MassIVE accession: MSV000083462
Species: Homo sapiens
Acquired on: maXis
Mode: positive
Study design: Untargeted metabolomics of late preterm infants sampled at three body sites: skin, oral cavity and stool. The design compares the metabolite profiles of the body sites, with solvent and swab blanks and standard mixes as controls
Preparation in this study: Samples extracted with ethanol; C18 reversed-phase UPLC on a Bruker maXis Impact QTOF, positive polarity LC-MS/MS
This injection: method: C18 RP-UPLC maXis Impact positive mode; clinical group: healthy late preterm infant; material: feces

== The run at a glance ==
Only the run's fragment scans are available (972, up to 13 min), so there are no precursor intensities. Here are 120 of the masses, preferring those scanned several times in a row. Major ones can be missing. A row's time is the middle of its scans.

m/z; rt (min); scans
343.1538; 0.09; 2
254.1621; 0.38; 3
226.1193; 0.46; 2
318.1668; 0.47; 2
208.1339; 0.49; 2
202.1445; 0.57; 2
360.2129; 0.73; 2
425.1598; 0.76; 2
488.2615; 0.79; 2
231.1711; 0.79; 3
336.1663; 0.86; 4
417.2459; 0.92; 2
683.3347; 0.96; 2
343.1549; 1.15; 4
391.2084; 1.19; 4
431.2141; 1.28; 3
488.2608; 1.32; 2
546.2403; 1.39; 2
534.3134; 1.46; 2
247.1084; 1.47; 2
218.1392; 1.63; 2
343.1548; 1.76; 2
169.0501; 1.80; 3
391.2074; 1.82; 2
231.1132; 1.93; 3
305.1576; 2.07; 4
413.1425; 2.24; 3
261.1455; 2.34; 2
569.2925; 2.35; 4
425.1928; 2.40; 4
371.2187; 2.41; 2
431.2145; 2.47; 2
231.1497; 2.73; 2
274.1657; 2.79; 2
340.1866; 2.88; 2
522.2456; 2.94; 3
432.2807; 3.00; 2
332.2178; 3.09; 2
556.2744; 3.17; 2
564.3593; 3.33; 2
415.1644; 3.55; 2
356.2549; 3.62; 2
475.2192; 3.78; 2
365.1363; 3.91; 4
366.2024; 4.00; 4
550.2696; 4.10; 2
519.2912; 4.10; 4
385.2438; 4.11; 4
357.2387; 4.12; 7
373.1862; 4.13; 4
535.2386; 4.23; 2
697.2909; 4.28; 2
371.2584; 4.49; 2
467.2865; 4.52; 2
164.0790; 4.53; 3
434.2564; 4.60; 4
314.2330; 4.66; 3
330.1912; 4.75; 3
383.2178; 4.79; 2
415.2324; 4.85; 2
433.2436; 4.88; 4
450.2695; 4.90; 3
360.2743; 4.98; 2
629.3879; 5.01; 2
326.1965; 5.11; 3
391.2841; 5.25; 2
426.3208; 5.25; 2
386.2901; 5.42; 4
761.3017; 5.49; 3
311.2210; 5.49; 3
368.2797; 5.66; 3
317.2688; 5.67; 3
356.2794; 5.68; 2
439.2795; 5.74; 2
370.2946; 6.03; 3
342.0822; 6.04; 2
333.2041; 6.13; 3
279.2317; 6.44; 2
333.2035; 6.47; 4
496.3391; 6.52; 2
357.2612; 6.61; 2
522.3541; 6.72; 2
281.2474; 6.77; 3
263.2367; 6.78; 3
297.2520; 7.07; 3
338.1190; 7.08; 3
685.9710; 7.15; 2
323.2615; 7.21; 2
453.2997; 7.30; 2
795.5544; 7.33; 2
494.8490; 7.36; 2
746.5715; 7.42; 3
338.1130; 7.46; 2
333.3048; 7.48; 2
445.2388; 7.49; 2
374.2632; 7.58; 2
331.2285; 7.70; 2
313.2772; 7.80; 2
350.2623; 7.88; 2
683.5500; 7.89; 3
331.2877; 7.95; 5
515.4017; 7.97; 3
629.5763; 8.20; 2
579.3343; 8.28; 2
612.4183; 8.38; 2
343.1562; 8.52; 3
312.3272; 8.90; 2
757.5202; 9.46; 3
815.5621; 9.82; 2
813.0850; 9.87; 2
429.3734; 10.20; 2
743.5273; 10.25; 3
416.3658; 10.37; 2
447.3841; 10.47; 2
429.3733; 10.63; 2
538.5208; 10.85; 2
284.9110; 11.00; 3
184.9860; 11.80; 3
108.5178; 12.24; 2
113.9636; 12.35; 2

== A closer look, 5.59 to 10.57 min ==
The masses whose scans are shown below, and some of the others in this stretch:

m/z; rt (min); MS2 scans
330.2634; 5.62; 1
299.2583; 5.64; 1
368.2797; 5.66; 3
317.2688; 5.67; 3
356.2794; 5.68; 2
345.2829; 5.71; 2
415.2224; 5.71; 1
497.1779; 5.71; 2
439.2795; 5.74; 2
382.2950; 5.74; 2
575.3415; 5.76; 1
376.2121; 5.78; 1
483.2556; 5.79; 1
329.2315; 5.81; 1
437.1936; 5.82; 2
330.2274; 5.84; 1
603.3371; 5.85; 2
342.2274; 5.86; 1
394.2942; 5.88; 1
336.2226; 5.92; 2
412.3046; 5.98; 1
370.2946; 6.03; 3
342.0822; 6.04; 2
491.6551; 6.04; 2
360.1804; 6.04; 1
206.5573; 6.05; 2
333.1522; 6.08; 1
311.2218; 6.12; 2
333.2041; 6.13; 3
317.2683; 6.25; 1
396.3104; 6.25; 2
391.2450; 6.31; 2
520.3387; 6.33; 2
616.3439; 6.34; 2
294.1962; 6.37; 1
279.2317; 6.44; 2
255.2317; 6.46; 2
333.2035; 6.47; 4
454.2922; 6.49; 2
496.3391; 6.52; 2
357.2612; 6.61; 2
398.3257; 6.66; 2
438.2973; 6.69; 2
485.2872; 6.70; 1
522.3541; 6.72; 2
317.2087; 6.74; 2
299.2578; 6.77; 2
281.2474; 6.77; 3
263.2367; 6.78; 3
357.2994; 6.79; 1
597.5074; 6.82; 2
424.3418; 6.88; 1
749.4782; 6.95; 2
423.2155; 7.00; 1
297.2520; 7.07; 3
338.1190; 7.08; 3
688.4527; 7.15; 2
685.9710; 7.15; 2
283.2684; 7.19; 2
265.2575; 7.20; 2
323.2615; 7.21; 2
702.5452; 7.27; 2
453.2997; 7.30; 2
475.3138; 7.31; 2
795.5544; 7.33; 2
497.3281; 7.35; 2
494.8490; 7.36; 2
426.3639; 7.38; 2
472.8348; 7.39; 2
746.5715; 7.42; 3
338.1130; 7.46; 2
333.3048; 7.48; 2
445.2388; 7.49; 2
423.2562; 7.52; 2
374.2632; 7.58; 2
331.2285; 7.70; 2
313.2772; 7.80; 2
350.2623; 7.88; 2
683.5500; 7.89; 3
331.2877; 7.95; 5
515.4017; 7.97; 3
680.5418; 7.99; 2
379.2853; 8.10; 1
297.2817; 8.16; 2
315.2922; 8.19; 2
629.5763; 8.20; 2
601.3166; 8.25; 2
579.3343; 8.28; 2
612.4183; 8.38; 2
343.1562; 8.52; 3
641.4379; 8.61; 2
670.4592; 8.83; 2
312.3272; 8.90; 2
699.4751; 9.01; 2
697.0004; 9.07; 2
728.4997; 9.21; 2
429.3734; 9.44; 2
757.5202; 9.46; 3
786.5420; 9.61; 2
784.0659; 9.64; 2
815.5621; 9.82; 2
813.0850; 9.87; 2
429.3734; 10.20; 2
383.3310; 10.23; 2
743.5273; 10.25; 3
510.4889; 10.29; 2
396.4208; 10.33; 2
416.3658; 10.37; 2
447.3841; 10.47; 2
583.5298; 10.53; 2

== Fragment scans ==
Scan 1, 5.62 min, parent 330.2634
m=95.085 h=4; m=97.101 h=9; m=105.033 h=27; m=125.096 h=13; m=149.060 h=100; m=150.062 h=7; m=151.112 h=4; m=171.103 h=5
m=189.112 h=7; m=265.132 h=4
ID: Ion C18H36NO4+, likely [M+NH4]+ of C18H32O4; structure open. Confidence 0.94.
Annotated peaks:
  189.112 C9H17O4+ (loss of C9H19N)
  171.103 C9H15O3+ (loss of C9H21NO)
  151.112 C10H15O+
  149.060 C9H9O2+
  125.096 C8H13O+
  105.033 C7H5O+
  97.101 C7H13+
  95.085 C7H11+

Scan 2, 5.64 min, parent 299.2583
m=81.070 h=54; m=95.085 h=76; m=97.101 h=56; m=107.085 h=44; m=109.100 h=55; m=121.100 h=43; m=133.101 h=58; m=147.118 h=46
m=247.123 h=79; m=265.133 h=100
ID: Best ion formula, uncertain: C18H35O3+. Confidence 0.56.
Annotated peaks:
  147.118 C11H15+
  133.101 C10H13+
  121.100 C9H13+
  109.100 C8H13+ (loss of C10H22O3)
  107.085 C8H11+
  97.101 C7H13+
  95.085 C7H11+
  81.070 C6H9+

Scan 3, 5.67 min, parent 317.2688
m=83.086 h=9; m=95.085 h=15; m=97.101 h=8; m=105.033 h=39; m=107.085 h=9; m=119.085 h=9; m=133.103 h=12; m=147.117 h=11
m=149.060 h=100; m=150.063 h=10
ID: Composition C18H37O4+; not identified further.

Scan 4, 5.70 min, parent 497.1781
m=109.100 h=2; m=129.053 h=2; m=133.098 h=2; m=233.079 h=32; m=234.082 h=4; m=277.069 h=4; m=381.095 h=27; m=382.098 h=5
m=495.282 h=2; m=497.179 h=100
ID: Ion C25H30NaO9+, likely [M+Na]+ of C25H30O9; structure open. Confidence 0.88. Class: Benzene and substituted derivatives.
Annotated peaks:
  497.179 precursor
  381.095 C19H18NaO7+ (loss of C6H12O2)
  129.053 C4H10NaO3+
  109.100 C8H13+

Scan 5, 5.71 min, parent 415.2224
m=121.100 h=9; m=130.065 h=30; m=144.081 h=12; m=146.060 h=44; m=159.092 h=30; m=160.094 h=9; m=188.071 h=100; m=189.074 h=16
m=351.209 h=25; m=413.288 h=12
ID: Ion C23H31N2O5+, likely [M+H]+ of C23H30N2O5; structure open. Confidence 0.94.
Annotated peaks:
  351.209 C22H27N2O2+ (loss of CH2O2 + H2O)
  188.071 C11H10NO2+
  159.092 C10H11N2+
  146.060 C9H8NO+
  144.081 C10H10N+
  130.065 C9H8N+
  121.100 C9H13+

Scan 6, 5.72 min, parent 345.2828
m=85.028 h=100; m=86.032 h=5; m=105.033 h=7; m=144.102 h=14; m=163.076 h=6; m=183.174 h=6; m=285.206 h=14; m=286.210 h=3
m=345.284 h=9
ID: Best ion formula, uncertain: C19H38NO4+. The selected precursor is its M+1 isotope peak. Confidence 0.61.

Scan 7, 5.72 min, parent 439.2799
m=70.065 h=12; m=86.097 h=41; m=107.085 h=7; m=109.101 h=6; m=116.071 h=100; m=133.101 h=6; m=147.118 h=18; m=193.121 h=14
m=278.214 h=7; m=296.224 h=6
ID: Best ion formula, uncertain: C23H39N2O6+. Confidence 0.86.
Annotated peaks:
  193.121 C12H17O2+
  133.101 C10H13+
  116.071 C5H10NO2+
  109.101 C8H13+
  107.085 C8H11+
  86.097 C5H12N+
  70.065 C4H8N+
Ranked candidates for C23H38N2O6 [M+H]+:
  CCC(C)C(NC(=O)CC1CCC(=O)C1CCCCCO)C(=O)N1CCCC1C(=O)O (in silico) (0.17)
  something else (0.83)

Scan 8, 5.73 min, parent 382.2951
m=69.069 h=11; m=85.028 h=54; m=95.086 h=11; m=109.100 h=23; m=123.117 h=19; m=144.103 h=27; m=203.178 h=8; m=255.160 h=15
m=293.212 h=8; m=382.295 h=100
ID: [M+H]+ of CAR 15:2, C22H39NO4 (rule-based lipid annotation).
Annotated peaks:
  382.295 precursor
  293.212 C18H29O3+ (loss of C4H11NO)
  255.160 C14H23O4+ (loss of C8H17N)
  203.178 C15H23+ (loss of C7H17NO4)
  144.103 C7H14NO2+
  123.117 C9H15+
  109.100 C8H13+
  95.086 C7H11+
  85.028 C4H5O2+
  69.069 C5H9+

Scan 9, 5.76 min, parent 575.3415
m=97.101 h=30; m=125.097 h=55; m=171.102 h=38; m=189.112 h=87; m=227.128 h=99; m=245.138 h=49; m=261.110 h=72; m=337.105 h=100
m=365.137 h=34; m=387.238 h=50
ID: Best ion formula, uncertain: C29H51O11+. Confidence 0.72.
Annotated peaks:
  387.238 C20H35O7+ (loss of C9H16O4)
  245.138 C12H21O5+
  227.128 C12H19O4+
  189.112 C9H17O4+
  171.102 C9H15O3+
  125.097 C8H13O+
  97.101 C7H13+

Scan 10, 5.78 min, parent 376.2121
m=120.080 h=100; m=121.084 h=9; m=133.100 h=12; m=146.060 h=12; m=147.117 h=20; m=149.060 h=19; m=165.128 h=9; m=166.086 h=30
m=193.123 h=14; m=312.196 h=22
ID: Ion C21H30NO5+, likely [M+H]+ of C21H29NO5; structure open. Confidence 0.93.
Annotated peaks:
  312.196 C20H26NO2+ (loss of CH2O2 + H2O)
  193.123 C12H17O2+ (loss of C9H13NO3)
  166.086 C9H12NO2+
  165.128 C11H17O+
  149.060 C9H9O2+
  147.117 C11H15+
  146.060 C9H8NO+
  133.100 C10H13+
  120.080 C8H10N+

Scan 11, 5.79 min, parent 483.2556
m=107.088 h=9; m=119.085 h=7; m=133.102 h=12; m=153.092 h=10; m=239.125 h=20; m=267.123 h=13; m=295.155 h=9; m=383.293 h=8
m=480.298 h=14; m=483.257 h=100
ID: Ion C23H40NaO9+, likely [M+Na]+ of C23H40O9; structure open. This scan alone may not settle the call. Confidence 0.92.
Annotated peaks:
  483.257 precursor
  295.155 C16H23O5+
  267.123 C14H19O5+
  239.125 C11H20NaO4+
  153.092 C9H13O2+
  133.102 C10H13+
  119.085 C9H11+

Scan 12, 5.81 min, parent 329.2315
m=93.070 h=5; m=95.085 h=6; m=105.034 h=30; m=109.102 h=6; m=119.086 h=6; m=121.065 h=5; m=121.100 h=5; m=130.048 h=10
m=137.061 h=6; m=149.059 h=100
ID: Composition C18H33O5+; not identified further. This ion alone may not settle the call. Confidence 0.93.
Annotated peaks:
  149.059 C9H9O2+
  137.061 C8H9O2+
  121.100 C9H13+
  121.065 C8H9O+
  119.086 C9H11+
  109.102 C8H13+
  105.034 C7H5O+
  95.085 C7H11+
  93.070 C7H9+

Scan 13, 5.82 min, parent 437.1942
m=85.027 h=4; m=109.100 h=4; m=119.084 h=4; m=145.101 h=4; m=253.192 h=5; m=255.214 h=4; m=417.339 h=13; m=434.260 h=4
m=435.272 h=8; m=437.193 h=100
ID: Best ion formula, uncertain: C24H30NaO6+. This scan alone may not settle the call.

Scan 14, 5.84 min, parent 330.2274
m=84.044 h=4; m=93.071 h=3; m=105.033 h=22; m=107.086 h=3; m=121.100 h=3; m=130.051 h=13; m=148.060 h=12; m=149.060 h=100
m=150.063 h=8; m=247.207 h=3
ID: Best ion formula, uncertain: C17H32NO5+. The call may need more than this one scan. Confidence 0.71.
Annotated peaks:
  149.060 C9H9O2+
  105.033 C7H5O+

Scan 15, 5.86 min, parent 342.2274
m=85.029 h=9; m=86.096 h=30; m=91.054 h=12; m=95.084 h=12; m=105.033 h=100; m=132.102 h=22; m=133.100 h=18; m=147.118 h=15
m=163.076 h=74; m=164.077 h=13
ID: Best ion formula, uncertain: C18H32NO5+. Confidence 0.54.
Annotated peaks:
  163.076 C10H11O2+
  147.118 C11H15+ (loss of C7H17NO5)
  133.100 C10H13+
  132.102 C6H14NO2+
  105.033 C7H5O+
  91.054 C7H7+
  86.096 C5H12N+
  85.029 C4H5O2+

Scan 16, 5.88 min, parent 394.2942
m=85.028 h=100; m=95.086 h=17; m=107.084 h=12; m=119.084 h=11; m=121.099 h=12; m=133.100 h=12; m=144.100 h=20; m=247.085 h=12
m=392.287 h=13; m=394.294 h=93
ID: Composition C23H40NO4+; not identified further. Confidence 0.92. Class: Fatty Acyls.
Annotated peaks:
  133.100 C10H13+
  119.084 C9H11+
  107.084 C8H11+
  95.086 C7H11+
  85.028 C4H5O2+

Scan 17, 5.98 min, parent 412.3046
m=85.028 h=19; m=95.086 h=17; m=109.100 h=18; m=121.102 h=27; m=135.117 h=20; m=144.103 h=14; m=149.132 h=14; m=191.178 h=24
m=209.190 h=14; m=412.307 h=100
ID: Level 3: CAR 16:2;O | C23H41NO5 | [M+H]+.
Annotated peaks:
  412.307 precursor
  209.190 C14H25O+
  191.178 C14H23+
  149.132 C11H17+
  135.117 C10H15+
  121.102 C9H13+
  95.086 C7H11+
  85.028 C4H5O2+

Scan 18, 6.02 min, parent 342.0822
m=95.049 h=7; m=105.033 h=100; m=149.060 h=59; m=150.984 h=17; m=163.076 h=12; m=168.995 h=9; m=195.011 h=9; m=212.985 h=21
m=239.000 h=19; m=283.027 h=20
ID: Probably not a sample metabolite as such: calcium adduct ion, CaC17H19N2OCl+. Confidence 0.55.

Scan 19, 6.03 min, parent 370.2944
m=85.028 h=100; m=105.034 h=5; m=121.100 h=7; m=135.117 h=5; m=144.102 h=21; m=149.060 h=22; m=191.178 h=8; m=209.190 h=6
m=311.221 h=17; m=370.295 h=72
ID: CAR 14:1, C21H39NO4, [M+H]+; acylcarnitine by its class-specific fragments. The chain is known only by its carbons and double bonds.
Annotated peaks:
  370.295 precursor
  311.221 C18H31O4+ (loss of C3H9N)
  209.190 C14H25O+ (loss of C7H15NO3)
  191.178 C14H23+ (loss of C7H17NO4)
  149.060 C9H9O2+
  144.102 C7H14NO2+
  135.117 C10H15+
  105.034 C7H5O+
  85.028 C4H5O2+

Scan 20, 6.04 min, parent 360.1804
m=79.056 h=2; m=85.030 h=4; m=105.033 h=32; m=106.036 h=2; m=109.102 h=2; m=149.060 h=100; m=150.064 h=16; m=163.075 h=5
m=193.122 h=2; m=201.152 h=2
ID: Best ion formula, uncertain: C20H26NO5+. Confidence 0.53.
Annotated peaks:
  163.075 C10H11O2+ (loss of C10H15NO3)
  149.060 C9H9O2+
  105.033 C7H5O+

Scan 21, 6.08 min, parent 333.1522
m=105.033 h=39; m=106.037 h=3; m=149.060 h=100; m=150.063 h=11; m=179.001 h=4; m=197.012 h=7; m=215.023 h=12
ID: Tentatively Diethylene glycol dibenzoate, O=C(OCCOCCOC(=O)c1ccccc1)c1ccccc1 (C18H18O5, [M+NH4]+). The selected precursor is its M+1 isotope peak. Confidence 0.70.

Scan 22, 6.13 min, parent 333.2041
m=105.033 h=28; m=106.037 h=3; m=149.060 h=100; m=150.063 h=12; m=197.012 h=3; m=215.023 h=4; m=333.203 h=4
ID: Ion C18H30NaO4+, likely [M+Na]+ of C18H30O4; structure open. This ion alone may not settle the call. Confidence 0.83.
Annotated peaks:
  333.203 precursor
  149.060 C9H9O2+
  105.033 C7H5O+

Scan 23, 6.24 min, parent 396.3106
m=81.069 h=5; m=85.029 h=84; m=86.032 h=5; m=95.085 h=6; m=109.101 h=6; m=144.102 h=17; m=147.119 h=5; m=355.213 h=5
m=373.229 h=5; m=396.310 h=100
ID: Composition C23H42NO4+; not identified further. Confidence 1.00.
Annotated peaks:
  396.310 precursor
  144.102 C7H14NO2+
  109.101 C8H13+
  95.085 C7H11+
  85.029 C4H5O2+
  81.069 C6H9+

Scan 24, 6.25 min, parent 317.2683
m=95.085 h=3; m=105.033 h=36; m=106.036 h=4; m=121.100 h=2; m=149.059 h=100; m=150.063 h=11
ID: Ion C18H37O4+, likely [M+H]+ of C18H36O4; structure open.

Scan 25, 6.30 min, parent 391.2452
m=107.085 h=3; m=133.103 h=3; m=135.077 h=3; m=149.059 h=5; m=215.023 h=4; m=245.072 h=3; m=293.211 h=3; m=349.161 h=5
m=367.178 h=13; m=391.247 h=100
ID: Best ion formula, uncertain: C23H35O5+. This scan alone may not settle the call.

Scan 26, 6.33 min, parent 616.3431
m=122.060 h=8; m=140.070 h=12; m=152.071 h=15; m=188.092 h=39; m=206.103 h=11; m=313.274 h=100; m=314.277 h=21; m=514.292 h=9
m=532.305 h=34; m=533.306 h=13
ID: Ion C27H55NO12P+, likely [M+H]+ of C27H54NO12P; structure open. Confidence 0.90. Class: Glycerophospholipids.
Annotated peaks:
  532.305 C26H47NO8P+
  514.292 C26H45NO7P+
  313.274 C19H37O3+
  206.103 C8H16NO5+
  188.092 C8H14NO4+
  152.071 C8H10NO2+
  140.070 C7H10NO2+
  122.060 C7H8NO+
Ranked candidates for C27H54NO12P [M+H]+:
  CCCCCCCCCCCCCCCC(=O)OCC(O)COP(=O)(O)OCCNCC1(O)OCC(O)C(O)C1O (0.41)
  CCCCCCCCCCCCCCCC(=O)OC(CO)COP(=O)(O)OCCNCC1(O)OCC(O)C(O)C1O (0.13)
  something else (0.46)

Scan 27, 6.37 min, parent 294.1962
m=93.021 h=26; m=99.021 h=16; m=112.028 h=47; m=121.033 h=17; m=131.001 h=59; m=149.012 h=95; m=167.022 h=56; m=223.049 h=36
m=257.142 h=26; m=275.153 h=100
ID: Not annotated.

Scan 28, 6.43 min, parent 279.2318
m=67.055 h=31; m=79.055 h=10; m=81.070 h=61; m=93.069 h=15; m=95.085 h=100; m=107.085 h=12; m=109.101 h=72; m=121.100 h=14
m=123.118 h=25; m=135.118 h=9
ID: C18H30O2, seen as [M+H]+: FA 18:3.
Annotated peaks:
  135.118 C10H15+ (loss of C8H16O2)
  123.118 C9H15+ (loss of C9H16O2)
  121.100 C9H13+ (loss of C9H18O2)
  109.101 C8H13+ (loss of C10H18O2)
  107.085 C8H11+ (loss of C10H20O2)
  95.085 C7H11+ (loss of C11H20O2)
  93.069 C7H9+ (loss of C11H22O2)
  81.070 C6H9+ (loss of C12H22O2)
  79.055 C6H7+
  67.055 C5H7+

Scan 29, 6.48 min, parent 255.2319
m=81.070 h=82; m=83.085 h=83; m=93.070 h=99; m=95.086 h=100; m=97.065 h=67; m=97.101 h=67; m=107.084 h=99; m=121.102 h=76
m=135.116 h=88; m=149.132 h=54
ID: Composition C16H31O2+; not identified further. Confidence 1.00.
Annotated peaks:
  135.116 C10H15+
  121.102 C9H13+
  107.084 C8H11+
  97.101 C7H13+ (loss of C9H18O2)
  97.065 C6H9O+ (loss of C10H22O)
  95.086 C7H11+ (loss of C9H20O2)
  93.070 C7H9+
  83.085 C6H11+ (loss of C10H20O2)
  81.070 C6H9+ (loss of C10H22O2)

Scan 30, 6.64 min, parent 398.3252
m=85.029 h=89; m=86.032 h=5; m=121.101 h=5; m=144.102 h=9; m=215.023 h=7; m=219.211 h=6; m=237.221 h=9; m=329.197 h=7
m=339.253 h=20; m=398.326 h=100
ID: [M+H]+ of CAR 16:1, C23H43NO4 (rule-based lipid annotation).
Annotated peaks:
  398.326 precursor
  339.253 C20H35O4+ (loss of C3H9N)
  237.221 C16H29O+ (loss of C7H15NO3)
  219.211 C16H27+ (loss of C7H17NO4)
  144.102 C7H14NO2+
  121.101 C9H13+
  85.029 C4H5O2+

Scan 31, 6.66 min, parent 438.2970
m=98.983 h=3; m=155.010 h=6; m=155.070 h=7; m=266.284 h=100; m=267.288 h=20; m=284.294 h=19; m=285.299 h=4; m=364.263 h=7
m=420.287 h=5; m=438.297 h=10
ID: [M+H]+ of C21H44NO6P. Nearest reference: LPE O-16:1; the fit is partial.
Annotated peaks:
  438.297 precursor
  420.287 C21H43NO5P+ (loss of H2O)
  364.263 C18H39NO4P+ (loss of C3H6O2)
  284.294 C18H38NO+ (loss of C3H7O5P)
  266.284 C18H36N+ (loss of C3H9O6P)
  155.010 C3H8O5P+
  98.983 H4O4P+

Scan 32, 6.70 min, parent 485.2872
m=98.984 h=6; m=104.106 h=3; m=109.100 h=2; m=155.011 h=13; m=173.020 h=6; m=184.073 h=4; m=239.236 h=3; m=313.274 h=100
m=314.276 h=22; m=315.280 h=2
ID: Lipid LPG 16:0 (C22H45O9P, [M+H]+), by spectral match. Branching and the place of the chain on the backbone are not determined.
Annotated peaks:
  313.274 C19H37O3+ (loss of C3H9O6P)
  239.236 C16H31O+
  173.020 C3H10O6P+
  155.011 C3H8O5P+

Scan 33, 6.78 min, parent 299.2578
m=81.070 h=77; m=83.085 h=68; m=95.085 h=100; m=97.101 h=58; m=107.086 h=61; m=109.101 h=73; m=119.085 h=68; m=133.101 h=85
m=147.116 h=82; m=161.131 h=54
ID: A weak lead: FA 18:1;O, C18H34O3, [M+H]+. Confidence 0.51.
Annotated peaks:
  161.131 C12H17+
  147.116 C11H15+
  133.101 C10H13+
  119.085 C9H11+
  109.101 C8H13+ (loss of C10H22O3)
  107.086 C8H11+
  97.101 C7H13+
  95.085 C7H11+
  83.085 C6H11+
  81.070 C6H9+

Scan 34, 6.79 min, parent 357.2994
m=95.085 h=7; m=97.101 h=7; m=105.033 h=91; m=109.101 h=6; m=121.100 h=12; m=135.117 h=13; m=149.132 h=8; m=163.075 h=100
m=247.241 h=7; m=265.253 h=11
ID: Composition C21H41O4+; not identified further. Confidence 1.00.
Annotated peaks:
  265.253 C18H33O+ (loss of C3H8O3)
  247.241 C18H31+
  149.132 C11H17+
  135.117 C10H15+
  121.100 C9H13+
  109.101 C8H13+
  105.033 C7H5O+
  97.101 C7H13+
  95.085 C7H11+

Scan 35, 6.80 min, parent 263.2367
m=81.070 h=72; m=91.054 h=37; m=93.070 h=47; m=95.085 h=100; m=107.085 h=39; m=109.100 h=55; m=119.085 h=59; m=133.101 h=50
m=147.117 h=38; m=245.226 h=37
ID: Comes out with scan 33, and the two masses fit one molecule, C18H34O3, as [M+H]+ there and [M+H-2H2O]+ here. So this ion is probably C18H31O+.
Annotated peaks:
  245.226 C18H29+ (loss of H2O)
  147.117 C11H15+ (loss of C7H16O)
  133.101 C10H13+ (loss of C8H18O)
  119.085 C9H11+ (loss of C9H20O)
  109.100 C8H13+ (loss of C10H18O)
  107.085 C8H11+ (loss of C10H20O)
  95.085 C7H11+ (loss of C11H20O)
  93.070 C7H9+ (loss of C11H22O)
  91.054 C7H7+ (loss of C11H24O)
  81.070 C6H9+ (loss of C12H22O)

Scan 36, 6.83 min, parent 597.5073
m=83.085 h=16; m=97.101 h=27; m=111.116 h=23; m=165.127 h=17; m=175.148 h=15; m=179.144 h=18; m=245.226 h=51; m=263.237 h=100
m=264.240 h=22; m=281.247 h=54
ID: Composition C36H69O6+; not identified further. Confidence 0.99.
Annotated peaks:
  281.247 C18H33O2+
  263.237 C18H31O+
  245.226 C18H29+
  179.144 C12H19O+
  175.148 C13H19+
  165.127 C11H17O+
  111.116 C8H15+
  97.101 C7H13+
  83.085 C6H11+

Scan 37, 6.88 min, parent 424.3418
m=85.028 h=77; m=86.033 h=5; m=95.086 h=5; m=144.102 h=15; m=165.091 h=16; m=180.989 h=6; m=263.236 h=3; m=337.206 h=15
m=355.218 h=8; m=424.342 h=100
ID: Composition C25H46NO4+; not identified further. Confidence 1.00. Class: Fatty Acyls.
Annotated peaks:
  424.342 precursor
  263.236 C18H31O+ (loss of C7H15NO3)
  165.091 C10H13O2+
  144.102 C7H14NO2+
  95.086 C7H11+
  85.028 C4H5O2+

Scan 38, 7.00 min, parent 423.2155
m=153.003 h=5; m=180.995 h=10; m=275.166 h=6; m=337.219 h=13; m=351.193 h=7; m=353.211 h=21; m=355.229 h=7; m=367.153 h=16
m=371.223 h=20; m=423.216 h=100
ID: Candidate ion formulas, none certain: C18H35N2O7S+, score 0.10. Precursor loses C4H8 to 367.153.

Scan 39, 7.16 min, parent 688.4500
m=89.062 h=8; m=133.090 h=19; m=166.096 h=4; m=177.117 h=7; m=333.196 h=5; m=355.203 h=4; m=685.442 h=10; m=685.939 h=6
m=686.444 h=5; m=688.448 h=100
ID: Unassigned.

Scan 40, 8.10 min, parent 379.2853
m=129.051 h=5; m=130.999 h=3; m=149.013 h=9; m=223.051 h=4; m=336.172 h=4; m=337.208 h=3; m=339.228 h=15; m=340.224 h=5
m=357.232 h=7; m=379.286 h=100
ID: Best ion formula, uncertain: C23H39O4+. This scan alone may not settle the call.

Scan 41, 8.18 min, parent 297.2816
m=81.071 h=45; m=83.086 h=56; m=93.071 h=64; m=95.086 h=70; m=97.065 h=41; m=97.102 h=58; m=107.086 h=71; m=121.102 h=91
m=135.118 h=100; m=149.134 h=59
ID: Composition C19H37O2+; not identified further. Confidence 1.00. Class: Fatty Acyls.
Annotated peaks:
  149.134 C11H17+
  135.118 C10H15+
  121.102 C9H13+
  107.086 C8H11+
  97.102 C7H13+
  97.065 C6H9O+
  95.086 C7H11+
  93.071 C7H9+
  83.086 C6H11+
  81.071 C6H9+

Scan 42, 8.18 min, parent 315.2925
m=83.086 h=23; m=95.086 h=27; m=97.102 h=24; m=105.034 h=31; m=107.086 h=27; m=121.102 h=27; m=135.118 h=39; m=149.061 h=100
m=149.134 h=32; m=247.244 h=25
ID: Best ion formula, uncertain: C19H39O3+. This ion alone may not settle the call. Confidence 0.76.
Annotated peaks:
  149.134 C11H17+
  135.118 C10H15+
  121.102 C9H13+
  107.086 C8H11+
  97.102 C7H13+
  95.086 C7H11+
  83.086 C6H11+

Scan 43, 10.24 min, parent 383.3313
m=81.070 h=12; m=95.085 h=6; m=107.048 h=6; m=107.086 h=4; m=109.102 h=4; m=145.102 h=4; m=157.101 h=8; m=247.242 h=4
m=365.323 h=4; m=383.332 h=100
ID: Composition C27H43O+; not identified further. Confidence 0.99.
Annotated peaks:
  383.332 precursor
  365.323 C27H41+ (loss of H2O)
  247.242 C18H31+ (loss of C9H12O)
  157.101 C12H13+
  145.102 C11H13+
  109.102 C8H13+
  107.086 C8H11+
  107.048 C7H7O+
  95.085 C7H11+
  81.070 C6H9+
Ranked candidates:
  3,5-cholestadien-7-one, CC(C)CCCC(C)C1CCC2C3C(=O)C=C4C=CCCC4(C)C3CCC12C as [M+H]+ (0.10)
  7-Oxocholesterol, CC(C)CCCC(C)C1CCC2C3C(=O)C=C4CC(O)CCC4(C)C3CCC12C as [M+H-H2O]+ (0.09)
  CC(C)CCCC(C)C1CCC2C3=CC=C4CC(=O)CCC4(C)C3CCC21C as [M+H]+ (0.07)
  CC(C)CCCC(C)C1CCC2C3C(CCC12C)C1(C)CCC(O)CC1=CC3(O)O as [M+H-2H2O]+ (0.05)
  something else (0.69)

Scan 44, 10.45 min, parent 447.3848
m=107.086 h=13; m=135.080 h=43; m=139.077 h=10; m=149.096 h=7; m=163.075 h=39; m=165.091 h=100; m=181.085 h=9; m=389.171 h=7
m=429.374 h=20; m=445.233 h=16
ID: Composition C29H51O3+; not identified further. Confidence 1.00.
Annotated peaks:
  429.374 C29H49O2+ (loss of H2O)
  181.085 C10H13O3+
  165.091 C10H13O2+
  163.075 C10H11O2+
  149.096 C10H13O+
  135.080 C9H11O+
  107.086 C8H11+

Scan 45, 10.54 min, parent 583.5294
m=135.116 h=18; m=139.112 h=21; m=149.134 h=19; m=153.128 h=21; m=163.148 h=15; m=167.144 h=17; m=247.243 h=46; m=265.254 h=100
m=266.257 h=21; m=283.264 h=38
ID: Ion C36H71O5+, likely [M+H]+ of C36H70O5; structure open. Confidence 0.93.
Annotated peaks:
  283.264 C18H35O2+
  265.254 C18H33O+
  247.243 C18H31+
  167.144 C11H19O+
  163.148 C12H19+
  153.128 C10H17O+
  149.134 C11H17+
  139.112 C9H15O+
  135.116 C10H15+
Ranked candidates for C36H70O5 [M+H]+:
  12-(12-hydroxyoctadecanoyloxy)octadecanoic acid, CCCCCCC(O)CCCCCCCCCCC(=O)OC(CCCCCC)CCCCCCCCCCC(=O)O (0.13)
  12-(7-hydroxyoctadecanoyloxy)octadecanoic acid, CCCCCCCCCCCC(O)CCCCCC(=O)OC(CCCCCC)CCCCCCCCCCC(=O)O (0.06)
  something else (0.81)

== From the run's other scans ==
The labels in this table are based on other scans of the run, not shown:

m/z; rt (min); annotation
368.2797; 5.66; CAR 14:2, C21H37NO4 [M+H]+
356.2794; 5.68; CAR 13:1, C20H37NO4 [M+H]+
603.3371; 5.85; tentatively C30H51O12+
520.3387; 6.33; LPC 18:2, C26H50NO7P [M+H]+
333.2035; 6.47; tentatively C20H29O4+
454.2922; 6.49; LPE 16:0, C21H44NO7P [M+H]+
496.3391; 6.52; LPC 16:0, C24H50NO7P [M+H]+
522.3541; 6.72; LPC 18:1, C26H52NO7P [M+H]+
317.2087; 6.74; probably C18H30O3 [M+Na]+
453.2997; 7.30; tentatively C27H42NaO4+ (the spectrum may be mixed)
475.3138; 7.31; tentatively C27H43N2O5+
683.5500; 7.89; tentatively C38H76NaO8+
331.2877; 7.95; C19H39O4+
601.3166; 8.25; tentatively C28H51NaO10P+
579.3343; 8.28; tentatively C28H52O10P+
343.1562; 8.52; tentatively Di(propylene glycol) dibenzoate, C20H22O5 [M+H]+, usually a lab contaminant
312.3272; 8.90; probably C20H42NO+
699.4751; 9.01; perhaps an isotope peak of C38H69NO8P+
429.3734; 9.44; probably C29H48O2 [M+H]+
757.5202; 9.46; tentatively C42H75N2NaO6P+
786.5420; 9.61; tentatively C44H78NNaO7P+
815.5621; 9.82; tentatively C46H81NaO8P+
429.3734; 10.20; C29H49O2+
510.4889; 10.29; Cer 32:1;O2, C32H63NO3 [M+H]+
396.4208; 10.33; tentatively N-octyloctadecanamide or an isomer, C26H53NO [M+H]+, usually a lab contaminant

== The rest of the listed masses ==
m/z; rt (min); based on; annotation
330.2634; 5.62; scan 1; probably C18H32O4 [M+NH4]+
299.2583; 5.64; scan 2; tentatively C18H35O3+
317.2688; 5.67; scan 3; probably C18H37O4+
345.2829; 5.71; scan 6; perhaps an isotope peak of C19H38NO4+
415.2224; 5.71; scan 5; probably C23H30N2O5 [M+H]+
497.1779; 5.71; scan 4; probably C25H30O9 [M+Na]+
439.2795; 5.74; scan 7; tentatively C23H39N2O6+
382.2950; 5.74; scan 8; CAR 15:2, C22H39NO4 [M+H]+
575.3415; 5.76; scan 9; tentatively C29H51O11+
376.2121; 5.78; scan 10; probably C21H29NO5 [M+H]+
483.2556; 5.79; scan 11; probably C23H40O9 [M+Na]+
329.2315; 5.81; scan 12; probably C18H33O5+
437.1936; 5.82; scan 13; tentatively C24H30NaO6+
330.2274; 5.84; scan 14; tentatively C17H32NO5+
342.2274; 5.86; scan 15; tentatively C18H32NO5+
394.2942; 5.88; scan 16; C23H40NO4+
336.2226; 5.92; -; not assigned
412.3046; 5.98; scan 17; CAR 16:2;O, C23H41NO5 [M+H]+
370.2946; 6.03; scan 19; CAR 14:1, C21H39NO4 [M+H]+
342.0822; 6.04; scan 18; probably a calcium adduct ion
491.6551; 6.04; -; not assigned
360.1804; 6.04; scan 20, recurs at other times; tentatively C20H26NO5+ (perhaps background, or a peak's tail)
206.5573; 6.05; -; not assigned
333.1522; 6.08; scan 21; perhaps an isotope peak of C18H22NO5+
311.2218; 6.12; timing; probably [M+H]+ of the molecule that gives 333.2041 (C18H30O4)
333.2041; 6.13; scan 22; probably C18H30O4 [M+Na]+
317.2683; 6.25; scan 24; probably C18H36O4 [M+H]+
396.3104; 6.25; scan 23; C23H42NO4+
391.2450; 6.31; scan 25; tentatively C23H35O5+
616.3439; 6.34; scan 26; probably C27H54NO12P [M+H]+
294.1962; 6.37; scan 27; not assigned
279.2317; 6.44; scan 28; putatively FA 18:3, C18H30O2 [M+H]+
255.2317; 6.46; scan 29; C16H31O2+
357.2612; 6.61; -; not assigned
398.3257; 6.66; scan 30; CAR 16:1, C23H43NO4 [M+H]+
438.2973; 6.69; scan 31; tentatively LPE O-16:1 or an isomer, C21H44NO6P [M+H]+
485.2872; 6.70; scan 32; putatively LPG 16:0, C22H45O9P [M+H]+
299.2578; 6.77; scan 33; tentatively FA 18:1;O, C18H34O3 [M+H]+
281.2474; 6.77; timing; probably [M+H-H2O]+ of the molecule that gives 299.2578 (tentatively FA 18:1;O)
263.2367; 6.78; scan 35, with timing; probably [M+H-2H2O]+ of the molecule that gives 299.2578 (tentatively FA 18:1;O)
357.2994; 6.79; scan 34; C21H41O4+
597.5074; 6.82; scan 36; C36H69O6+
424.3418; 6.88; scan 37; C25H46NO4+
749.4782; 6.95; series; probably an ethoxylated polymer, in a series 44.026 Da apart in neutral mass
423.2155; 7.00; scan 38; not assigned
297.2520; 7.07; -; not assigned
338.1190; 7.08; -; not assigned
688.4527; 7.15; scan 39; not assigned
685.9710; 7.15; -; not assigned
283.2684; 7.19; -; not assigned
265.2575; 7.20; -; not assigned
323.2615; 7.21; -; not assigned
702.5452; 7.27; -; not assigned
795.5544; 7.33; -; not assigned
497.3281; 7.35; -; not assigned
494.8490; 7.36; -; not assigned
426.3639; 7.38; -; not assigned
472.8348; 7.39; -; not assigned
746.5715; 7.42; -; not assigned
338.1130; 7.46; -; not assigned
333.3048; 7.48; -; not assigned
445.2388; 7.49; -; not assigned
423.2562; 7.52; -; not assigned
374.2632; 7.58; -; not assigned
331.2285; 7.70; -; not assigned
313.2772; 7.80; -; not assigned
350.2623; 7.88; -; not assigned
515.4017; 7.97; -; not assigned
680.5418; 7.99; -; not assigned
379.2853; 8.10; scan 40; tentatively C23H39O4+
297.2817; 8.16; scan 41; C19H37O2+
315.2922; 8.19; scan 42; tentatively C19H39O3+
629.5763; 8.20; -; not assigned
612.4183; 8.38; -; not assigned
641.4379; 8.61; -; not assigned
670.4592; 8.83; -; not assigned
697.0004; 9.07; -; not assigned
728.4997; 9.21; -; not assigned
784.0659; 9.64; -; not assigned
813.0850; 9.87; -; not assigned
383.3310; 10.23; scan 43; C27H43O+
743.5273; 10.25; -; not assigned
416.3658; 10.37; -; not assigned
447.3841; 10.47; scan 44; C29H51O3+
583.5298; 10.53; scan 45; probably C36H70O5 [M+H]+

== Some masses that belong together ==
- At 6.13 min, 2 masses probably come from one molecule, C18H30O4: 333.2041 [M+Na]+ and 311.2218 [M+H]+.
- At 6.77 min, 3 masses probably come from one molecule, tentatively FA 18:1;O (C18H34O3): 299.2578 [M+H]+, 281.2474 [M+H-H2O]+ and 263.2367 [M+H-2H2O]+.